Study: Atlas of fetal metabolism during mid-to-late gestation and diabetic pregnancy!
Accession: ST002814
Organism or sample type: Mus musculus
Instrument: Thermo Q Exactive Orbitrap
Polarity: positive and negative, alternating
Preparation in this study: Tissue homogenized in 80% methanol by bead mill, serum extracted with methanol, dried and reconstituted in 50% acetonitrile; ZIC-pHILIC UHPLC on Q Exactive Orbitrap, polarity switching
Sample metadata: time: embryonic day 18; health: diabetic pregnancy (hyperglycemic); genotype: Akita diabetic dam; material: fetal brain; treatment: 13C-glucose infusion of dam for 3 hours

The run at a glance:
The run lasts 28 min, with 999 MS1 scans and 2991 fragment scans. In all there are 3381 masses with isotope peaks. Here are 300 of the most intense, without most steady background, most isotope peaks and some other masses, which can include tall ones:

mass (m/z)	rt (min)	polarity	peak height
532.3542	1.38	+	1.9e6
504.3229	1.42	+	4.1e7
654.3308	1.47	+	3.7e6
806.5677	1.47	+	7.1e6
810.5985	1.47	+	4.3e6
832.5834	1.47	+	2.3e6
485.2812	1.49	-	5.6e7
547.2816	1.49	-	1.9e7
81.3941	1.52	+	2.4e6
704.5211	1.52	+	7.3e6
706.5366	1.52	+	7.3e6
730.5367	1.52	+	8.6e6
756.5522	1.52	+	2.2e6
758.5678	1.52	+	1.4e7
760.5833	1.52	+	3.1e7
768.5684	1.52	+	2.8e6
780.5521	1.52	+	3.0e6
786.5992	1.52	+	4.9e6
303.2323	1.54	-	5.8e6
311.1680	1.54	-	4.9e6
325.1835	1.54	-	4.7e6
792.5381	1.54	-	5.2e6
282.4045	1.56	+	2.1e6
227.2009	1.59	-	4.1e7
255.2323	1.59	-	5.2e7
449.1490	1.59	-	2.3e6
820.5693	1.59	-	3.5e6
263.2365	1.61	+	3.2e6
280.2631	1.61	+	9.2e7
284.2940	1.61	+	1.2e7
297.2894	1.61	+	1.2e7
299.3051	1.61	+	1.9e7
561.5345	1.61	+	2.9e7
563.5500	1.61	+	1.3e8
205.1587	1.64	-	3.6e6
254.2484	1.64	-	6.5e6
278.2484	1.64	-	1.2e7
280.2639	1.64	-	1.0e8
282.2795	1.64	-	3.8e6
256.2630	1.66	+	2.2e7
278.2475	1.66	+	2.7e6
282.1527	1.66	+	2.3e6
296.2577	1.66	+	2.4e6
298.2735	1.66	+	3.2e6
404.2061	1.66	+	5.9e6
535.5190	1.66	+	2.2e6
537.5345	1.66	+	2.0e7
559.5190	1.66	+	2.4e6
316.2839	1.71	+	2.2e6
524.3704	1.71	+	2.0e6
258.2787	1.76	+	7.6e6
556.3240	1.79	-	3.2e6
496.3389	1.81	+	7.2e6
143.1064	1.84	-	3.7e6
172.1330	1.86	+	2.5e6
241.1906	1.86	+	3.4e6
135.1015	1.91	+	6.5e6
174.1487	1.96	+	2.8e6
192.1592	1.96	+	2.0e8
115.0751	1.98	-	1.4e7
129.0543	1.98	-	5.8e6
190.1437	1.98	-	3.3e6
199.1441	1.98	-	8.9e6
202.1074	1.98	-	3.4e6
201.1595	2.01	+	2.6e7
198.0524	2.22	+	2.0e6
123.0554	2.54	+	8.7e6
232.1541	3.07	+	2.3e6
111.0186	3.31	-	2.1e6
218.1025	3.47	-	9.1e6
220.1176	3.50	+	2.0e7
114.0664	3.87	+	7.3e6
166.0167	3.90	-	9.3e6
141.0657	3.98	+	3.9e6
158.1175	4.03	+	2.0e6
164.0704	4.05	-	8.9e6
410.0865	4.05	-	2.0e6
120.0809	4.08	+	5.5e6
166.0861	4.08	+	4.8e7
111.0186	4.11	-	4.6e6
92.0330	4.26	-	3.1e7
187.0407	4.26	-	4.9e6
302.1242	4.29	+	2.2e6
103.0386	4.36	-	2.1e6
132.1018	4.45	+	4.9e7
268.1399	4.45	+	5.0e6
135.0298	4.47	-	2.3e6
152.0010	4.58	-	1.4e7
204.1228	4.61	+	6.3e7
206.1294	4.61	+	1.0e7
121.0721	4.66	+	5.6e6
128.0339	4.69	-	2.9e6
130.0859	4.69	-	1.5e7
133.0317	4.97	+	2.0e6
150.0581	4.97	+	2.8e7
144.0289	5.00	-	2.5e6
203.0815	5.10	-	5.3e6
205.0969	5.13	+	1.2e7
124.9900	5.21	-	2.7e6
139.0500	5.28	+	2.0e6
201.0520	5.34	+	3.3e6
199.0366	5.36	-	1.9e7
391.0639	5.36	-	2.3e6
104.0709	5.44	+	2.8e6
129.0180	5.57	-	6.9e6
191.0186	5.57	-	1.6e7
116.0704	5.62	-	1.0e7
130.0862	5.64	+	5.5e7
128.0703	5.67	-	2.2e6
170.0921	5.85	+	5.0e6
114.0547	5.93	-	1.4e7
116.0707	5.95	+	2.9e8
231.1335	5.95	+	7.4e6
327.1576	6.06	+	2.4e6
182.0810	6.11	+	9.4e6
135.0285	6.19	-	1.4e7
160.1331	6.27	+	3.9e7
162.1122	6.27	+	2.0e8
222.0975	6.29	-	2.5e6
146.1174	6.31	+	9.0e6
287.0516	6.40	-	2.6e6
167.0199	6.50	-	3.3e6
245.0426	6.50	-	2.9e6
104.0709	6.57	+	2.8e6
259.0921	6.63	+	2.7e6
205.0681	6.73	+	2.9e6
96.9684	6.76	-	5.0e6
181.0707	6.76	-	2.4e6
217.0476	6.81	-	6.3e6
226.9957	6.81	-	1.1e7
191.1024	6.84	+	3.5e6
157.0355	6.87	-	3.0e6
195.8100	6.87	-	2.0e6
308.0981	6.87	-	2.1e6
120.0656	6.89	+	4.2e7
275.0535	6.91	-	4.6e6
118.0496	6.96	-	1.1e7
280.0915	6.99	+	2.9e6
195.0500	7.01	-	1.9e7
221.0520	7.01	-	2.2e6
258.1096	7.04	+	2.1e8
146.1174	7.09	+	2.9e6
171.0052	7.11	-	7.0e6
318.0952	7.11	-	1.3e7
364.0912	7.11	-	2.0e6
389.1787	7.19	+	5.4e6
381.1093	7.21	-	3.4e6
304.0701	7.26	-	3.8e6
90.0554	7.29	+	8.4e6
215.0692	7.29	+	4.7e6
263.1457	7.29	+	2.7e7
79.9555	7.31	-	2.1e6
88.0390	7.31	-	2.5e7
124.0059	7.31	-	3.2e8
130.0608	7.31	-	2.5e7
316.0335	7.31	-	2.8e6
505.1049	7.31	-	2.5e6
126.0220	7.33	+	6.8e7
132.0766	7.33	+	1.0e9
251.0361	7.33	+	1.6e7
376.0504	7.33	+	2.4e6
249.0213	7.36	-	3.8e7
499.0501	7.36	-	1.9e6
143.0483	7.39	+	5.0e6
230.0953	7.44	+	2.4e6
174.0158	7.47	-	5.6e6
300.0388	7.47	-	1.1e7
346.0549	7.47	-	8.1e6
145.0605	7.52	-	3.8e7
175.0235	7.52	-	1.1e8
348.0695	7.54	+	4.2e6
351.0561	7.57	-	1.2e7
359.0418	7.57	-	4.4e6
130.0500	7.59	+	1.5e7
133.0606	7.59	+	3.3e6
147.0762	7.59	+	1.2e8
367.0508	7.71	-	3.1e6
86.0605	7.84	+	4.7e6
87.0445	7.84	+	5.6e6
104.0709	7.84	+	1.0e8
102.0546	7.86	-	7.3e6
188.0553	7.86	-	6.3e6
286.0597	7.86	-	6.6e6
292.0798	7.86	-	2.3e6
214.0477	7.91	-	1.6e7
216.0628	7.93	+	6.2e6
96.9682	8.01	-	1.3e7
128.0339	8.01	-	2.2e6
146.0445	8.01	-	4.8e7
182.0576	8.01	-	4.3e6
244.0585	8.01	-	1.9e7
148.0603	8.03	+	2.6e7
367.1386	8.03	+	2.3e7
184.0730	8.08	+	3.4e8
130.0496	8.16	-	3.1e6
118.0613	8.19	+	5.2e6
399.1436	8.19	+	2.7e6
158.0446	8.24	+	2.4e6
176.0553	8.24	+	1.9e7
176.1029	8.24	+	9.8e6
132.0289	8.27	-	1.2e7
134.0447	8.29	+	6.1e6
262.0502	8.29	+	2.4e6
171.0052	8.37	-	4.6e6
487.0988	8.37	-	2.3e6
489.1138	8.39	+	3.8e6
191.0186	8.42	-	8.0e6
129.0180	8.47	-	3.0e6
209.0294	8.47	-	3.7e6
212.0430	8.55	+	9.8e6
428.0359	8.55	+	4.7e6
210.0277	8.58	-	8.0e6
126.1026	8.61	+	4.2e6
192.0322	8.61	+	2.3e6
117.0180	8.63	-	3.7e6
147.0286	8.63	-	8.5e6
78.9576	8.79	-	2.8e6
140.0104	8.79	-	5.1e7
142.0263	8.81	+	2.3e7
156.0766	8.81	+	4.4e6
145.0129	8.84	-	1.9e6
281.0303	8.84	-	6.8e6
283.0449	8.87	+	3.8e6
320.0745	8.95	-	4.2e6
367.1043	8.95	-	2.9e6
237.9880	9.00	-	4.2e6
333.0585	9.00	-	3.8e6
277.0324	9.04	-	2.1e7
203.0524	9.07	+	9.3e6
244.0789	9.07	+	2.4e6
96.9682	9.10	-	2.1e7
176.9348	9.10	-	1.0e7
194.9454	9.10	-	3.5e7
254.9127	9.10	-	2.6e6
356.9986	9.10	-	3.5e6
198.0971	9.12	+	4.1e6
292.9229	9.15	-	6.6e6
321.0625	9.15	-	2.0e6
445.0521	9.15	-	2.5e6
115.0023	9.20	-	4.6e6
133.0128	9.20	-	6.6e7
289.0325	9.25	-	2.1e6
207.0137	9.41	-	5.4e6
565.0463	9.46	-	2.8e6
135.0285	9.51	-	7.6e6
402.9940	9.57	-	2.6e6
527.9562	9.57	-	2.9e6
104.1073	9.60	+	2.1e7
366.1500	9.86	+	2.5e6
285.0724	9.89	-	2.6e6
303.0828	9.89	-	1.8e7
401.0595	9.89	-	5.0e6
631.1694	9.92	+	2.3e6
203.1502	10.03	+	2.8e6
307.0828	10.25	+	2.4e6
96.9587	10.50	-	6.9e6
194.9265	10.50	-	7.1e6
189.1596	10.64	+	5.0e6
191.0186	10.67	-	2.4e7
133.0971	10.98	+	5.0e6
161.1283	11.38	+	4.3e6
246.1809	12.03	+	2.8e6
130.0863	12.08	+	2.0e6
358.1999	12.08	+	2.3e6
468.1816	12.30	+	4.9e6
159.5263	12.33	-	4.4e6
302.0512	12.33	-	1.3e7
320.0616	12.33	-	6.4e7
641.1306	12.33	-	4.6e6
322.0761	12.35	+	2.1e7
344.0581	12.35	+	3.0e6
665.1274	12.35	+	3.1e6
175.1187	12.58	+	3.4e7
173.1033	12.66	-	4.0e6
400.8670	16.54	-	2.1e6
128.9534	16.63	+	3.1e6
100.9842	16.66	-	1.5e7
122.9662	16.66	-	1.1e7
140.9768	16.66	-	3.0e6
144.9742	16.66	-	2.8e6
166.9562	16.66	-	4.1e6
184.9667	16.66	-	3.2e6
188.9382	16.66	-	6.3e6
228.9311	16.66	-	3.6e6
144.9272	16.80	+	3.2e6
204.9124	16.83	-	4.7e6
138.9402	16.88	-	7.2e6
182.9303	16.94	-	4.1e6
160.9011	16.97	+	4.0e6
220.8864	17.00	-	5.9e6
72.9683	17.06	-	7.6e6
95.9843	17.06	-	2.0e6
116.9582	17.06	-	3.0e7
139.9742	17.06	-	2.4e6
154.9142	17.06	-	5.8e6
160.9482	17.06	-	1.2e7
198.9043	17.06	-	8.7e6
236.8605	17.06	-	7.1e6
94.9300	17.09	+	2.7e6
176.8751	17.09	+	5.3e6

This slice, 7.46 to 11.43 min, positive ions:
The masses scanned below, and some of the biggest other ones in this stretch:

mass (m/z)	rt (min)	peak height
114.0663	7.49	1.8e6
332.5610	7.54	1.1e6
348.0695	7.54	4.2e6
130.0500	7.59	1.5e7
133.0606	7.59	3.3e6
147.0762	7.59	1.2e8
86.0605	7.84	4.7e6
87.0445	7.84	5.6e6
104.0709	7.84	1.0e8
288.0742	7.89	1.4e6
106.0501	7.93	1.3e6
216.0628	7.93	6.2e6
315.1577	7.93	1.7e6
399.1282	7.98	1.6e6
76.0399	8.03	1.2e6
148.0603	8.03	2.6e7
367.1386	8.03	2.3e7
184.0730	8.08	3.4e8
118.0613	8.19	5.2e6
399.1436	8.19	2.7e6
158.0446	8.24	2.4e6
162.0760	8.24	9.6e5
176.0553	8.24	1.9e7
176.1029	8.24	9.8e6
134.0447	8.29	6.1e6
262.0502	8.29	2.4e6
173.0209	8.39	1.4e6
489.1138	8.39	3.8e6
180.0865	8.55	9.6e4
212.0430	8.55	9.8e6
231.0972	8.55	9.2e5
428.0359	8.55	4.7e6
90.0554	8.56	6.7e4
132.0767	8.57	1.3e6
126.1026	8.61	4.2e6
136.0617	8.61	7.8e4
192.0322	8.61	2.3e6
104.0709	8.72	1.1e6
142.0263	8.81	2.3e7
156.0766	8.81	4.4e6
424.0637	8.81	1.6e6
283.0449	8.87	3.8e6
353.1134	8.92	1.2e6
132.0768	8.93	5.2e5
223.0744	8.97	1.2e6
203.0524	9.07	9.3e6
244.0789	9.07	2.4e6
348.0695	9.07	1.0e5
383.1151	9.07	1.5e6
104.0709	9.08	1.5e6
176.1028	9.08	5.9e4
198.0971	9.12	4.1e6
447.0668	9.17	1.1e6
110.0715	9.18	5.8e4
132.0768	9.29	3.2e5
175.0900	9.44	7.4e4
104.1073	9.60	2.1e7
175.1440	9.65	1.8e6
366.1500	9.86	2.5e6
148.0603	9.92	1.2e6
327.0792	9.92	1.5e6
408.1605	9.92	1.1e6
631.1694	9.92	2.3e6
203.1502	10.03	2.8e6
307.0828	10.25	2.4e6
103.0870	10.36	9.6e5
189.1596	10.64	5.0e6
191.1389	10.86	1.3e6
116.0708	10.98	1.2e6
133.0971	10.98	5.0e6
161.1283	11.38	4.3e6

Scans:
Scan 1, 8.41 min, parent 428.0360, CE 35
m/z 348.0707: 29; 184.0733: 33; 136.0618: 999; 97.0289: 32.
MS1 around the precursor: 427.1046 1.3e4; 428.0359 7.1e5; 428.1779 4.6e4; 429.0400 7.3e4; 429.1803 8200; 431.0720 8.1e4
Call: [M+H]+ of C10H15N5O10P2; best candidate, uncertain: Adenosine 5'-diphosphate, Nc1ncnc2c1ncn2C1OC(COP(=O)(O)OP(=O)(O)O)C(O)C1O. (p = 0.69).
Peak assignments: m/z 136.0618 C5H6N5+
Possible structures for C10H15N5O10P2 [M+H]+ (probability): Adenosine 5'-diphosphate, Nc1ncnc2c1ncn2C1OC(COP(=O)(O)OP(=O)(O)O)C(O)C1O, p=0.69 | Adenosine 3',5'-diphosphate, Nc1ncnc2c1ncn2C1OC(COP(=O)(O)O)C(OP(=O)(O)O)C1O, p=0.05 | other, p=0.26

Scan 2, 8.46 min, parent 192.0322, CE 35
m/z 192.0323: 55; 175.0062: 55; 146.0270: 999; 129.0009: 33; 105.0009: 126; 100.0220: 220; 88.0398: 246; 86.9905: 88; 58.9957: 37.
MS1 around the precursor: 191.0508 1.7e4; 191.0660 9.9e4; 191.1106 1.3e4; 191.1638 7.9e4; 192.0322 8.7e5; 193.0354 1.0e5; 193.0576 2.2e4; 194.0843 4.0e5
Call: [M+H]+ of C6H9NO4S; best candidate, uncertain: 2-methyl-1,3-thiazolidine-2,4-dicarboxylic acid, CC1(C(=O)O)NC(C(=O)O)CS1. (p = 0.50). Class: Carboxylic acids and derivatives.
Peak assignments: m/z 86.9905 C3H3OS+ | m/z 88.0398 C3H6NO2+ | m/z 100.0220 C4H6NS+ (loss of C2H4O4) | m/z 105.0009 C3H5O2S+ (loss of C3H5NO2) | m/z 146.0270 C5H8NO2S+ (loss of CH2O2) | m/z 175.0062 C6H7O4S+ (loss of NH3) | m/z 192.0323 precursor
Possible structures for C6H9NO4S [M+H]+ (probability): 2-methyl-1,3-thiazolidine-2,4-dicarboxylic acid, CC1(C(=O)O)NC(C(=O)O)CS1, p=0.50 | 2-(carboxymethyl)-1,3-thiazolidine-4-carboxylic acid, O=C(O)CC1NC(C(=O)O)CS1, p=0.08 | 2-methyl-1,3-thiazolidine-2,5-dicarboxylic acid, CC1(C(=O)O)NCC(C(=O)O)S1, p=0.05 | thiomorpholine-3,5-dicarboxylic acid, O=C(O)C1CSCC(C(=O)O)N1, p=0.04 | other, p=0.33

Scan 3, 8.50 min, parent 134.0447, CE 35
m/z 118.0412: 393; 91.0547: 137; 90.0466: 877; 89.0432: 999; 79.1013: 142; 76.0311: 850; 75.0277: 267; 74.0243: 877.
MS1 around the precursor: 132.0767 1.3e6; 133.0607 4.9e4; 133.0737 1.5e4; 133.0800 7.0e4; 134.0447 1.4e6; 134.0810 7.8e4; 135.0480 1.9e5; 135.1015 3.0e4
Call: The ion is C4H8NO4+. Much of the strong signal is not assigned to this ion.

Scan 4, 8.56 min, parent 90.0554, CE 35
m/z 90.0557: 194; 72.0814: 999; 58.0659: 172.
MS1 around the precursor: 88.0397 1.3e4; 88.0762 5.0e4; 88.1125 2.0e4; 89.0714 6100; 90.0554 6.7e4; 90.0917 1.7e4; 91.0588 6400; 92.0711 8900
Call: Tentative composition C3H8NO2+.

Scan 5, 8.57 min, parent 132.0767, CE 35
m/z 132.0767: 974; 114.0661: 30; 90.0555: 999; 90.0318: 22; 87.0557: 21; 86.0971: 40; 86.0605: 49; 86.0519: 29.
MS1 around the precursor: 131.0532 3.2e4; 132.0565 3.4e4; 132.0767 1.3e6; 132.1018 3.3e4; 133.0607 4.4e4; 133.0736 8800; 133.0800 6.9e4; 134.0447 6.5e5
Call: [M+H]+ of C4H9N3O2; best candidate, uncertain: Creatine, CN(CC(=O)O)C(=N)N. (p = 0.68).
Peak assignments: m/z 90.0555 C3H8NO2+ (loss of CH2N2) | m/z 132.0767 precursor
Possible structures for C4H9N3O2 [M+H]+ (probability): Creatine, CN(CC(=O)O)C(=N)N, p=0.68 | other, p=0.32

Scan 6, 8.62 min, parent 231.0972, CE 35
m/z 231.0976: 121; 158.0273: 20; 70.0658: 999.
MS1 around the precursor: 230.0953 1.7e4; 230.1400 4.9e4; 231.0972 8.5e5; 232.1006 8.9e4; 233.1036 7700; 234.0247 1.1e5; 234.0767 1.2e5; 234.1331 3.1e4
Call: [M+H]+ of C9H14N2O5; a weak lead is H-Pro-Asp-OH, O=C(O)CC(NC(=O)C1CCCN1)C(=O)O or something close to it. (p = 0.53).
Peak assignments: m/z 70.0658 C4H8N+ | m/z 231.0976 precursor

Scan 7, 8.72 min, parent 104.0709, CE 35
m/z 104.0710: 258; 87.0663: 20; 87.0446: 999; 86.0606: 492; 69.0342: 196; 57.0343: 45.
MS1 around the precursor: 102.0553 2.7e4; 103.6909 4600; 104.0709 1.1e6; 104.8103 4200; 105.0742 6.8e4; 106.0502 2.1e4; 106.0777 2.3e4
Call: Likely gamma-Aminobutyric acid, NCCCC(=O)O (C4H9NO2, [M+H]+). (p = 0.75).
Peak assignments: m/z 57.0343 C3H5O+ (loss of CH5NO) | m/z 69.0342 C4H5O+ (loss of H2O + NH3) | m/z 86.0606 C4H8NO+ (loss of H2O) | m/z 87.0446 C4H7O2+ (loss of NH3) | m/z 104.0710 precursor
Possible structures for C4H9NO2 [M+H]+ (probability): gamma-Aminobutyric acid, NCCCC(=O)O, p=0.75 | other, p=0.25

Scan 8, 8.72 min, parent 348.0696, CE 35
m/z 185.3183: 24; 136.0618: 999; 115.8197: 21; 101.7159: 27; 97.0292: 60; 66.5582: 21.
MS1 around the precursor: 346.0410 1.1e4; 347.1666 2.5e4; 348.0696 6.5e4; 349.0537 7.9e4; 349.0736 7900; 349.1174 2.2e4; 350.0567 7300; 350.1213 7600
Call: Likely formula C10H14N5O7P ([M+H]+, ion C10H15N5O7P+). This scan alone may not settle the call. (p = 0.72).
Peak assignments: m/z 97.0292 C5H5O2+ | m/z 136.0618 C5H6N5+
Possible structures for C10H14N5O7P [M+H]+ (probability): adenosine 5'-monophosphate, Nc1ncnc2c1ncn2C1OC(COP(=O)(O)O)C(O)C1O, p=0.40 | 2'-Adenylic acid, Nc1ncnc2c1ncn2C1OC(CO)C(O)C1OP(=O)(O)O, p=0.04 | Alpha-adenosine monophosphate, Nc1ncnc2ncn(C3OC(COP(=O)(O)O)C(O)C3O)c12, p=0.03 | other, p=0.53

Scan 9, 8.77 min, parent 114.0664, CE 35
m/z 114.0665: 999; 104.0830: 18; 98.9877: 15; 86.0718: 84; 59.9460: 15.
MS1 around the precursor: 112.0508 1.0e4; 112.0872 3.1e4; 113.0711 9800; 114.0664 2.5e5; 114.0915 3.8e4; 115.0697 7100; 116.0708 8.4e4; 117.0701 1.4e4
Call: Likely formula C4H7N3O ([M+H]+, ion C4H8N3O+). This scan alone may not settle the call. (p = 0.77).
Peak assignments: m/z 86.0718 C3H8N3+ (loss of CO) | m/z 114.0665 precursor
Possible structures (probability): Creatinine, CN1CC(=O)NC1=N as [M+H]+, p=0.48 | Creatine, CN(CC(=O)O)C(=N)N as [M+H-H2O]+, p=0.11 | other, p=0.41

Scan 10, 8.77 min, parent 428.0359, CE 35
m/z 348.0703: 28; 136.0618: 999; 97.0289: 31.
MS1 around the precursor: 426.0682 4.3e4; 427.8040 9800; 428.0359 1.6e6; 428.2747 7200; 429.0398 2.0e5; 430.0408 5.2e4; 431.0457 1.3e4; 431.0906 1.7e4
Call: [M+H]+ of C10H15N5O10P2; best candidate, uncertain: Adenosine 5'-diphosphate, Nc1ncnc2c1ncn2C1OC(COP(=O)(O)OP(=O)(O)O)C(O)C1O. (p = 0.69). Class: Purine nucleotides.
Peak assignments: m/z 136.0618 C5H6N5+
Possible structures for C10H15N5O10P2 [M+H]+ (probability): Adenosine 5'-diphosphate, Nc1ncnc2c1ncn2C1OC(COP(=O)(O)OP(=O)(O)O)C(O)C1O, p=0.69 | Adenosine 3',5'-diphosphate, Nc1ncnc2c1ncn2C1OC(COP(=O)(O)O)C(OP(=O)(O)O)C1O, p=0.05 | other, p=0.26

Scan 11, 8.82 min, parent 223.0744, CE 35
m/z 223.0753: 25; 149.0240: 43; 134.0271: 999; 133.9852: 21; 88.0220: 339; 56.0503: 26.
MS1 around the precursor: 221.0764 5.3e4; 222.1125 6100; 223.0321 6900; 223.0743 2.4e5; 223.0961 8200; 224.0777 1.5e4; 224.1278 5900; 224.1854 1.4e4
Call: Likely Cystathionine, NC(CCSCC(N)C(=O)O)C(=O)O (C7H14N2O4S, [M+H]+). (p = 0.88).
Peak assignments: m/z 88.0220 C3H6NS+ | m/z 134.0271 C4H8NO2S+ (loss of C3H7NO2) | m/z 223.0753 precursor
Possible structures for C7H14N2O4S [M+H]+ (probability): Cystathionine, NC(CCSCC(N)C(=O)O)C(=O)O, p=0.88 | other, p=0.12

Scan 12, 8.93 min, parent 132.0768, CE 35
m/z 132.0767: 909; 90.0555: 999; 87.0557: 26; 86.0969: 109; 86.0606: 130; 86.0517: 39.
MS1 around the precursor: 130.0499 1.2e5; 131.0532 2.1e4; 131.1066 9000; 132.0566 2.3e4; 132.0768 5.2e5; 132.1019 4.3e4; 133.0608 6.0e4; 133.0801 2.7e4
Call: [M+H]+ of C4H9N3O2; best candidate, uncertain: Creatine, CN(CC(=O)O)C(=N)N. (p = 0.68).
Peak assignments: m/z 90.0555 C3H8NO2+ (loss of CH2N2) | m/z 132.0767 precursor
Possible structures for C4H9N3O2 [M+H]+ (probability): Creatine, CN(CC(=O)O)C(=N)N, p=0.68 | other, p=0.32

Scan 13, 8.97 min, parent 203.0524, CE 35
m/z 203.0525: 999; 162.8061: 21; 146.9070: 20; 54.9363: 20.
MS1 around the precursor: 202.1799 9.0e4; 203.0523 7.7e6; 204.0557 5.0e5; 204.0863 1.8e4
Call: Tentative composition C6H12NaO6+. Another ion of the same compound would help confirm this.

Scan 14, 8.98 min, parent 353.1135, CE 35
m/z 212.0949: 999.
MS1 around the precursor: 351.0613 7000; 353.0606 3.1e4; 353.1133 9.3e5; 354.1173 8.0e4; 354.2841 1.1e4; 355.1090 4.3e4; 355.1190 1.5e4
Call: Losses from the precursor: C2H8NO4P to 212.0949. Candidate ion formulas, none certain: C11H23N4O5P2+ 0.10. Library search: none.

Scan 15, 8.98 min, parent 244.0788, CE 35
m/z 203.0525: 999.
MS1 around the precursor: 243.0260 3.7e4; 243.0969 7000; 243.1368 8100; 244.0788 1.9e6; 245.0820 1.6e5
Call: Candidate ion formulas, none certain: C14H14NOS+ 0.62. If right, neutral C14H13NOS, [M+H]+. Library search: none.

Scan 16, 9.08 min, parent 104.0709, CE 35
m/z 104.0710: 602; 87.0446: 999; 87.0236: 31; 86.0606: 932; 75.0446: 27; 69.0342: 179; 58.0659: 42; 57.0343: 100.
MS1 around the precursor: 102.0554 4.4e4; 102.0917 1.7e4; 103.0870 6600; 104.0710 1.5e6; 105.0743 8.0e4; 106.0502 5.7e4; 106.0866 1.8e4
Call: Likely gamma-Aminobutyric acid, NCCCC(=O)O (C4H9NO2, [M+H]+). (p = 0.74).
Peak assignments: m/z 57.0343 C3H5O+ (loss of CH5NO) | m/z 58.0659 C3H8N+ (loss of CH2O2) | m/z 69.0342 C4H5O+ (loss of H2O + NH3) | m/z 86.0606 C4H8NO+ (loss of H2O) | m/z 87.0446 C4H7O2+ (loss of NH3) | m/z 104.0710 precursor
Possible structures for C4H9NO2 [M+H]+ (probability): gamma-Aminobutyric acid, NCCCC(=O)O, p=0.74 | other, p=0.26

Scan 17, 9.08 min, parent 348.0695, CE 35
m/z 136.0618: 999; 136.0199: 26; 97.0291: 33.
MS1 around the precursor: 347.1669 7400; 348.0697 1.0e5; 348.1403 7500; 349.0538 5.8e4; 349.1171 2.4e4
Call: [M+H]+ of C10H14N5O7P; best candidate, uncertain: adenosine 5'-monophosphate, Nc1ncnc2c1ncn2C1OC(COP(=O)(O)O)C(O)C1O. (p = 0.59).
Peak assignments: m/z 136.0618 C5H6N5+
Possible structures for C10H14N5O7P [M+H]+ (probability): adenosine 5'-monophosphate, Nc1ncnc2c1ncn2C1OC(COP(=O)(O)O)C(O)C1O, p=0.59 | 2'-Adenylic acid, Nc1ncnc2c1ncn2C1OC(CO)C(O)C1OP(=O)(O)O, p=0.05 | 3'-AMP, Nc1ncnc2c1ncn2C1OC(CO)C(OP(=O)(O)O)C1O, p=0.04 | 7-(5-O-phosphono-ribofuranosyl)-7H-purin-2-amine, N=c1nc2ncn(C3OC(COP(=O)(O)O)C(O)C3O)c2c[nH]1, p=0.03 | other, p=0.29

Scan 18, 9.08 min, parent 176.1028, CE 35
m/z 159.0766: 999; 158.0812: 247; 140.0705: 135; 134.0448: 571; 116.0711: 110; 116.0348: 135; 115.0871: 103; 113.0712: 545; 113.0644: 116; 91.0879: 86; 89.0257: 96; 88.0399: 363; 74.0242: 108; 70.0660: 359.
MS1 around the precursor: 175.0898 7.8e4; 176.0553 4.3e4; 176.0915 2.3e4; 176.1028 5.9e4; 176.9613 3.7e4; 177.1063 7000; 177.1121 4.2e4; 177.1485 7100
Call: [M+H]+ of C6H13N3O3; best candidate, uncertain: Citrulline, NC(=O)NCCCC(N)C(=O)O. This scan alone may not settle the call. (p = 0.68) The spectrum may be mixed.
Peak assignments: m/z 70.0660 C4H8N+ | m/z 74.0242 C2H4NO2+ | m/z 88.0399 C3H6NO2+ (loss of C3H8N2O) | m/z 113.0712 C5H9N2O+ (loss of CH5NO2) | m/z 115.0871 C5H11N2O+ (loss of CH3NO2) | m/z 116.0348 C4H6NO3+ (loss of C2H8N2) | m/z 116.0711 C5H10NO2+ (loss of CH4N2O) | m/z 159.0766 C6H11N2O3+ (loss of NH3)
Possible structures for C6H13N3O3 [M+H]+ (probability): Citrulline, NC(=O)NCCCC(N)C(=O)O, p=0.68 | other, p=0.32

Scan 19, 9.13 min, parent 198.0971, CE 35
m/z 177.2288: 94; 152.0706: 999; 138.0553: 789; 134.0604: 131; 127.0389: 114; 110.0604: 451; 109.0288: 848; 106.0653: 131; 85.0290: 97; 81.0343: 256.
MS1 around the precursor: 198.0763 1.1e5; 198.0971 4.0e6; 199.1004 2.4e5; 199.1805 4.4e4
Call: Comes out with scan 13, and together they fit one molecule, C6H12O6, as [M+Na]+ there and [M+NH4]+ here. That would make the ion C6H16NO6+.

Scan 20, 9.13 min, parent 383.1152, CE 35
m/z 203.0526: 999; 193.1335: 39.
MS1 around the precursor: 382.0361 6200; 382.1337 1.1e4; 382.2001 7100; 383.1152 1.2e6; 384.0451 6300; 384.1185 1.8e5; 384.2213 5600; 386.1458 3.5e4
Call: Appears at about the same time as scan 13, and together they fit one molecule, C6H12O6, as [M+Na]+ there and [2M+Na]+ here. [2M+Na]+ of C6H12O6; probably myo-Inositol, OC1C(O)C(O)C(O)C(O)C1O or a near isomer. Another ion of the same compound would help confirm this. (p = 0.82).
Peak assignments: m/z 203.0526 C6H12NaO6+

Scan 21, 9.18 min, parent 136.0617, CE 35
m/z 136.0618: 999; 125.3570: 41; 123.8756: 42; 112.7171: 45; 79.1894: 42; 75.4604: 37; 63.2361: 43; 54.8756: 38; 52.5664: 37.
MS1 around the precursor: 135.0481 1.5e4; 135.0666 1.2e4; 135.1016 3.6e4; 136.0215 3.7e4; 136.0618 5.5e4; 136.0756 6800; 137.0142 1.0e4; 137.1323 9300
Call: Tentative composition C5H6N5+. This scan alone may not settle the call.

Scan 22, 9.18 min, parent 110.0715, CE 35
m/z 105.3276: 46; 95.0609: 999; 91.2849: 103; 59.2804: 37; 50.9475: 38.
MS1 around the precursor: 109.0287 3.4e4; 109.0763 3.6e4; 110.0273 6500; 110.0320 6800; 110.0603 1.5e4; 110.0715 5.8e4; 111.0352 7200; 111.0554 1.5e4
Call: Tentative composition C5H8N3+. This scan alone may not settle the call.

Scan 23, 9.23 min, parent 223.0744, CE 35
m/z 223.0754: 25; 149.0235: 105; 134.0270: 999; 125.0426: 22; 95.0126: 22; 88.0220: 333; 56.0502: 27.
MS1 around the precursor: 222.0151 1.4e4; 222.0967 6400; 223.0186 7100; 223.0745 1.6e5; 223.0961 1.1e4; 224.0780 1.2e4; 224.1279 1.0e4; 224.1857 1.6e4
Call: Likely Cystathionine, NC(CCSCC(N)C(=O)O)C(=O)O (C7H14N2O4S, [M+H]+). (p = 0.88).
Peak assignments: m/z 88.0220 C3H6NS+ | m/z 134.0270 C4H8NO2S+ (loss of C3H7NO2) | m/z 223.0754 precursor
Possible structures for C7H14N2O4S [M+H]+ (probability): Cystathionine, NC(CCSCC(N)C(=O)O)C(=O)O, p=0.88 | other, p=0.12

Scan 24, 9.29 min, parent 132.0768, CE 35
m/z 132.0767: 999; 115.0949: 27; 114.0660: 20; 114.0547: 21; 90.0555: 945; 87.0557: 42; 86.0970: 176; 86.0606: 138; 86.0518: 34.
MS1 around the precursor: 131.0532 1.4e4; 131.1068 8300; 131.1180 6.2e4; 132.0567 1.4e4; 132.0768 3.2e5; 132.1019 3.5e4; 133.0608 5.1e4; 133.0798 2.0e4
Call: [M+H]+ of C4H9N3O2; best candidate, uncertain: Creatine, CN(CC(=O)O)C(=N)N. (p = 0.68). Class: Carboxylic acids and derivatives.
Peak assignments: m/z 87.0557 C3H7N2O+ (loss of CH3NO) | m/z 90.0555 C3H8NO2+ (loss of CH2N2) | m/z 132.0767 precursor
Possible structures for C4H9N3O2 [M+H]+ (probability): Creatine, CN(CC(=O)O)C(=N)N, p=0.68 | other, p=0.32

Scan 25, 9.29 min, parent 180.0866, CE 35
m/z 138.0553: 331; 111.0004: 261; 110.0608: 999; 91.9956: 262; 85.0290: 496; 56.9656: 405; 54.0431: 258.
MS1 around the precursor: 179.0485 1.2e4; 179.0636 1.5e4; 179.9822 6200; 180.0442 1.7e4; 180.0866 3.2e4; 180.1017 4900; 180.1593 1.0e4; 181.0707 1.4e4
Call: Tentative composition C6H14NO5+. This scan alone may not settle the call. The spectrum may be mixed.

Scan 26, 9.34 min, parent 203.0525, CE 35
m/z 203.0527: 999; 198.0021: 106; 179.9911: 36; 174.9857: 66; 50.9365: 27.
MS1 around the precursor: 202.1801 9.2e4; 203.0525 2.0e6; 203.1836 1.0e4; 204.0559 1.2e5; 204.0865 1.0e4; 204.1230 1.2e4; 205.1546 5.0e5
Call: This mass peaks at the same time as that of scan 20, and the two masses fit one molecule, C6H12O6, as [2M+Na]+ there and [M+Na]+ here. So this ion is probably C6H12NaO6+.

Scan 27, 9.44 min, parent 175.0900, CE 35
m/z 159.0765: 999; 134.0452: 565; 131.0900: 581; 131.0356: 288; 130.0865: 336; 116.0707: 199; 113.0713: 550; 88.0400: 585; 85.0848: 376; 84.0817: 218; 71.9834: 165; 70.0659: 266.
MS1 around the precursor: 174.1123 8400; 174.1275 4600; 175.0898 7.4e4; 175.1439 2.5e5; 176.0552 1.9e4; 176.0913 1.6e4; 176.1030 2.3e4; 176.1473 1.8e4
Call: Small ions: 113.0713 C5H9N2O+, 70.0659 C4H8N+. Often a marker: 70.0659 (proline immonium); isomers are possible. No formula scored well. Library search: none. The spectrum may be mixed.

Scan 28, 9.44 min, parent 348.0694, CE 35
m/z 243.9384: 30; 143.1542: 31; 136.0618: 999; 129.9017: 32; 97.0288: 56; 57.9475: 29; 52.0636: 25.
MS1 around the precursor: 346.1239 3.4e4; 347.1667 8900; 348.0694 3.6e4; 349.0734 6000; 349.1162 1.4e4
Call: [M+H]+ of C10H14N5O7P; best candidate, uncertain: adenosine 5'-monophosphate, Nc1ncnc2c1ncn2C1OC(COP(=O)(O)O)C(O)C1O. (p = 0.55).
Peak assignments: m/z 97.0288 C5H5O2+ | m/z 136.0618 C5H6N5+
Possible structures for C10H14N5O7P [M+H]+ (probability): adenosine 5'-monophosphate, Nc1ncnc2c1ncn2C1OC(COP(=O)(O)O)C(O)C1O, p=0.55 | 2'-Adenylic acid, Nc1ncnc2c1ncn2C1OC(CO)C(O)C1OP(=O)(O)O, p=0.05 | 7-(5-O-phosphono-ribofuranosyl)-7H-purin-2-amine, N=c1nc2ncn(C3OC(COP(=O)(O)O)C(O)C3O)c2c[nH]1, p=0.03 | Alpha-adenosine monophosphate, Nc1ncnc2ncn(C3OC(COP(=O)(O)O)C(O)C3O)c12, p=0.03 | other, p=0.34

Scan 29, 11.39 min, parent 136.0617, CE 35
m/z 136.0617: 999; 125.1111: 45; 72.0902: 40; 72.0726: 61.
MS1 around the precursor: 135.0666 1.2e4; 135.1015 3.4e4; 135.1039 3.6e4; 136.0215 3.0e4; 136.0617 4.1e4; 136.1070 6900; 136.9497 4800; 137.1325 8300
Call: Tentative composition C5H6N5+. The spectrum may be mixed.

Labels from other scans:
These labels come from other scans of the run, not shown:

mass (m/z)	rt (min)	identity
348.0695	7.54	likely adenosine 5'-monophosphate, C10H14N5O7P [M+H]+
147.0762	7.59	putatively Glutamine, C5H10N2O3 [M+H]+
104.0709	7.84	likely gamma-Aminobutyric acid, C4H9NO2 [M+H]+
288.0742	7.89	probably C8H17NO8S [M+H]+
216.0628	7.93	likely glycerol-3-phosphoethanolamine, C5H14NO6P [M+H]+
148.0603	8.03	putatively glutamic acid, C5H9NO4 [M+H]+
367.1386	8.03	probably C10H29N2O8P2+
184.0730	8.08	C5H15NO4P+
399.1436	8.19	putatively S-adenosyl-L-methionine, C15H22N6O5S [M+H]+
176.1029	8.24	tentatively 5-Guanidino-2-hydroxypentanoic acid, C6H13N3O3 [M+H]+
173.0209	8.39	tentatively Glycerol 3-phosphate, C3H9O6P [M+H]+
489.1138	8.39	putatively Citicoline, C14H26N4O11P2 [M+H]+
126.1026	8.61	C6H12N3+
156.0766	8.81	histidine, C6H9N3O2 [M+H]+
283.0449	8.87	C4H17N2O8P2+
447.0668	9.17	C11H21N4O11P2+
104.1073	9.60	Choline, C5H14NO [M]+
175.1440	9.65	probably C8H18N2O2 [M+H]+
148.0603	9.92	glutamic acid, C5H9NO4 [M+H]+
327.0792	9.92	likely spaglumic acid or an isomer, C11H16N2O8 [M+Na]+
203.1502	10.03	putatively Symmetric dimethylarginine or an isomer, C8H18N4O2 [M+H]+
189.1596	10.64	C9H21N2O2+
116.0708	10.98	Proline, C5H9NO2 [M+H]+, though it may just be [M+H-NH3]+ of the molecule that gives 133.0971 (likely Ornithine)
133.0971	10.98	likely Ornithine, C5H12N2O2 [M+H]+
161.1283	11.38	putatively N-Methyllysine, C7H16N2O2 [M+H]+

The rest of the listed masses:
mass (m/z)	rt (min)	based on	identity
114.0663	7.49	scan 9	probably C4H7N3O [M+H]+
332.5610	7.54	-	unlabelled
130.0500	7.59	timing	probably [M+H-NH3]+ of the molecule that gives 147.0762 (putatively Glutamine)
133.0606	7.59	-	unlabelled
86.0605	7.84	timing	probably [M+H-H2O]+ of the molecule that gives 104.0709 (likely gamma-Aminobutyric acid)
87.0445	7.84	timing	probably [M+H-NH3]+ of the molecule that gives 104.0709 (likely gamma-Aminobutyric acid)
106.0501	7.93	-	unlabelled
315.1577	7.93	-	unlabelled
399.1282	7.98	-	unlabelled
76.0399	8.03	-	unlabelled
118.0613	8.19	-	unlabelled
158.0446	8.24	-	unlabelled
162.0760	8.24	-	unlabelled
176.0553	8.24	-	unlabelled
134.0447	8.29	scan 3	probably C4H8NO4+ (the spectrum may be mixed)
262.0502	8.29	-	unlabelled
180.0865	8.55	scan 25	tentatively C6H14NO5+ (the spectrum may be mixed)
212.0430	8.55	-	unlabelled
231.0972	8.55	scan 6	tentatively H-Pro-Asp-OH or an isomer, C9H14N2O5 [M+H]+
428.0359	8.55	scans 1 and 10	tentatively Adenosine 5'-diphosphate, C10H15N5O10P2 [M+H]+
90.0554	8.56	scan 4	tentatively C3H8NO2+
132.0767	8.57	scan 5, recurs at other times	tentatively Creatine, C4H9N3O2 [M+H]+ (perhaps background, or a peak's tail)
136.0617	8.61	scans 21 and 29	tentatively C5H6N5+
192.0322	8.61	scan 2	tentatively 2-methyl-1,3-thiazolidine-2,4-dicarboxylic acid, C6H9NO4S [M+H]+
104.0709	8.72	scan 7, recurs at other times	likely gamma-Aminobutyric acid, C4H9NO2 [M+H]+ (perhaps background, or a peak's tail)
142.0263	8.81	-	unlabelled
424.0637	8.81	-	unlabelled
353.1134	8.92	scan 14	unlabelled
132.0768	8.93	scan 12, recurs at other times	tentatively Creatine, C4H9N3O2 [M+H]+ (perhaps background, or a peak's tail)
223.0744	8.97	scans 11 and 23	likely Cystathionine, C7H14N2O4S [M+H]+
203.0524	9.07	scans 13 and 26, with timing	probably [M+Na]+ of the molecule that gives 383.1151 (likely myo-Inositol or an isomer)
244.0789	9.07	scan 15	unlabelled
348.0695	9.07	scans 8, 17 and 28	tentatively adenosine 5'-monophosphate, C10H14N5O7P [M+H]+
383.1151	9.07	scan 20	likely myo-Inositol or an isomer, C6H12O6 [2M+Na]+
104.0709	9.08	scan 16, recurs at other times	likely gamma-Aminobutyric acid, C4H9NO2 [M+H]+ (perhaps background, or a peak's tail)
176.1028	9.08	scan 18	tentatively Citrulline, C6H13N3O3 [M+H]+ (the spectrum may be mixed)
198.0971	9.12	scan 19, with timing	probably [M+NH4]+ of the molecule that gives 383.1151 (likely myo-Inositol or an isomer)
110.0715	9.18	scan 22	tentatively C5H8N3+
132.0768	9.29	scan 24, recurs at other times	tentatively Creatine, C4H9N3O2 [M+H]+ (perhaps background, or a peak's tail)
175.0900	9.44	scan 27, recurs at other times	unlabelled (perhaps background, or a peak's tail)
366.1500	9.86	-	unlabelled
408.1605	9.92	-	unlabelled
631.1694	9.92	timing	probably [2M+Na]+ of the molecule that gives 327.0792 (likely spaglumic acid or an isomer)
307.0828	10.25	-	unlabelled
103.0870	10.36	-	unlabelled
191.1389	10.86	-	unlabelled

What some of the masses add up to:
- At 7.59 min, 2 masses probably come from one molecule, putatively Glutamine (C5H10N2O3): 147.0762 [M+H]+ and 130.0500 [M+H-NH3]+.
- At 7.84 min, 3 masses probably come from one molecule, likely gamma-Aminobutyric acid (C4H9NO2): 104.0709 [M+H]+, 86.0605 [M+H-H2O]+ and 87.0445 [M+H-NH3]+.
- At 9.07 min, 3 masses probably come from one molecule, likely myo-Inositol or an isomer (C6H12O6): 383.1151 [2M+Na]+, 203.0524 [M+Na]+ and 198.0971 [M+NH4]+.
- At 9.92 min, 2 masses probably come from one molecule, likely spaglumic acid or an isomer (C11H16N2O8): 327.0792 [M+Na]+ and 631.1694 [2M+Na]+.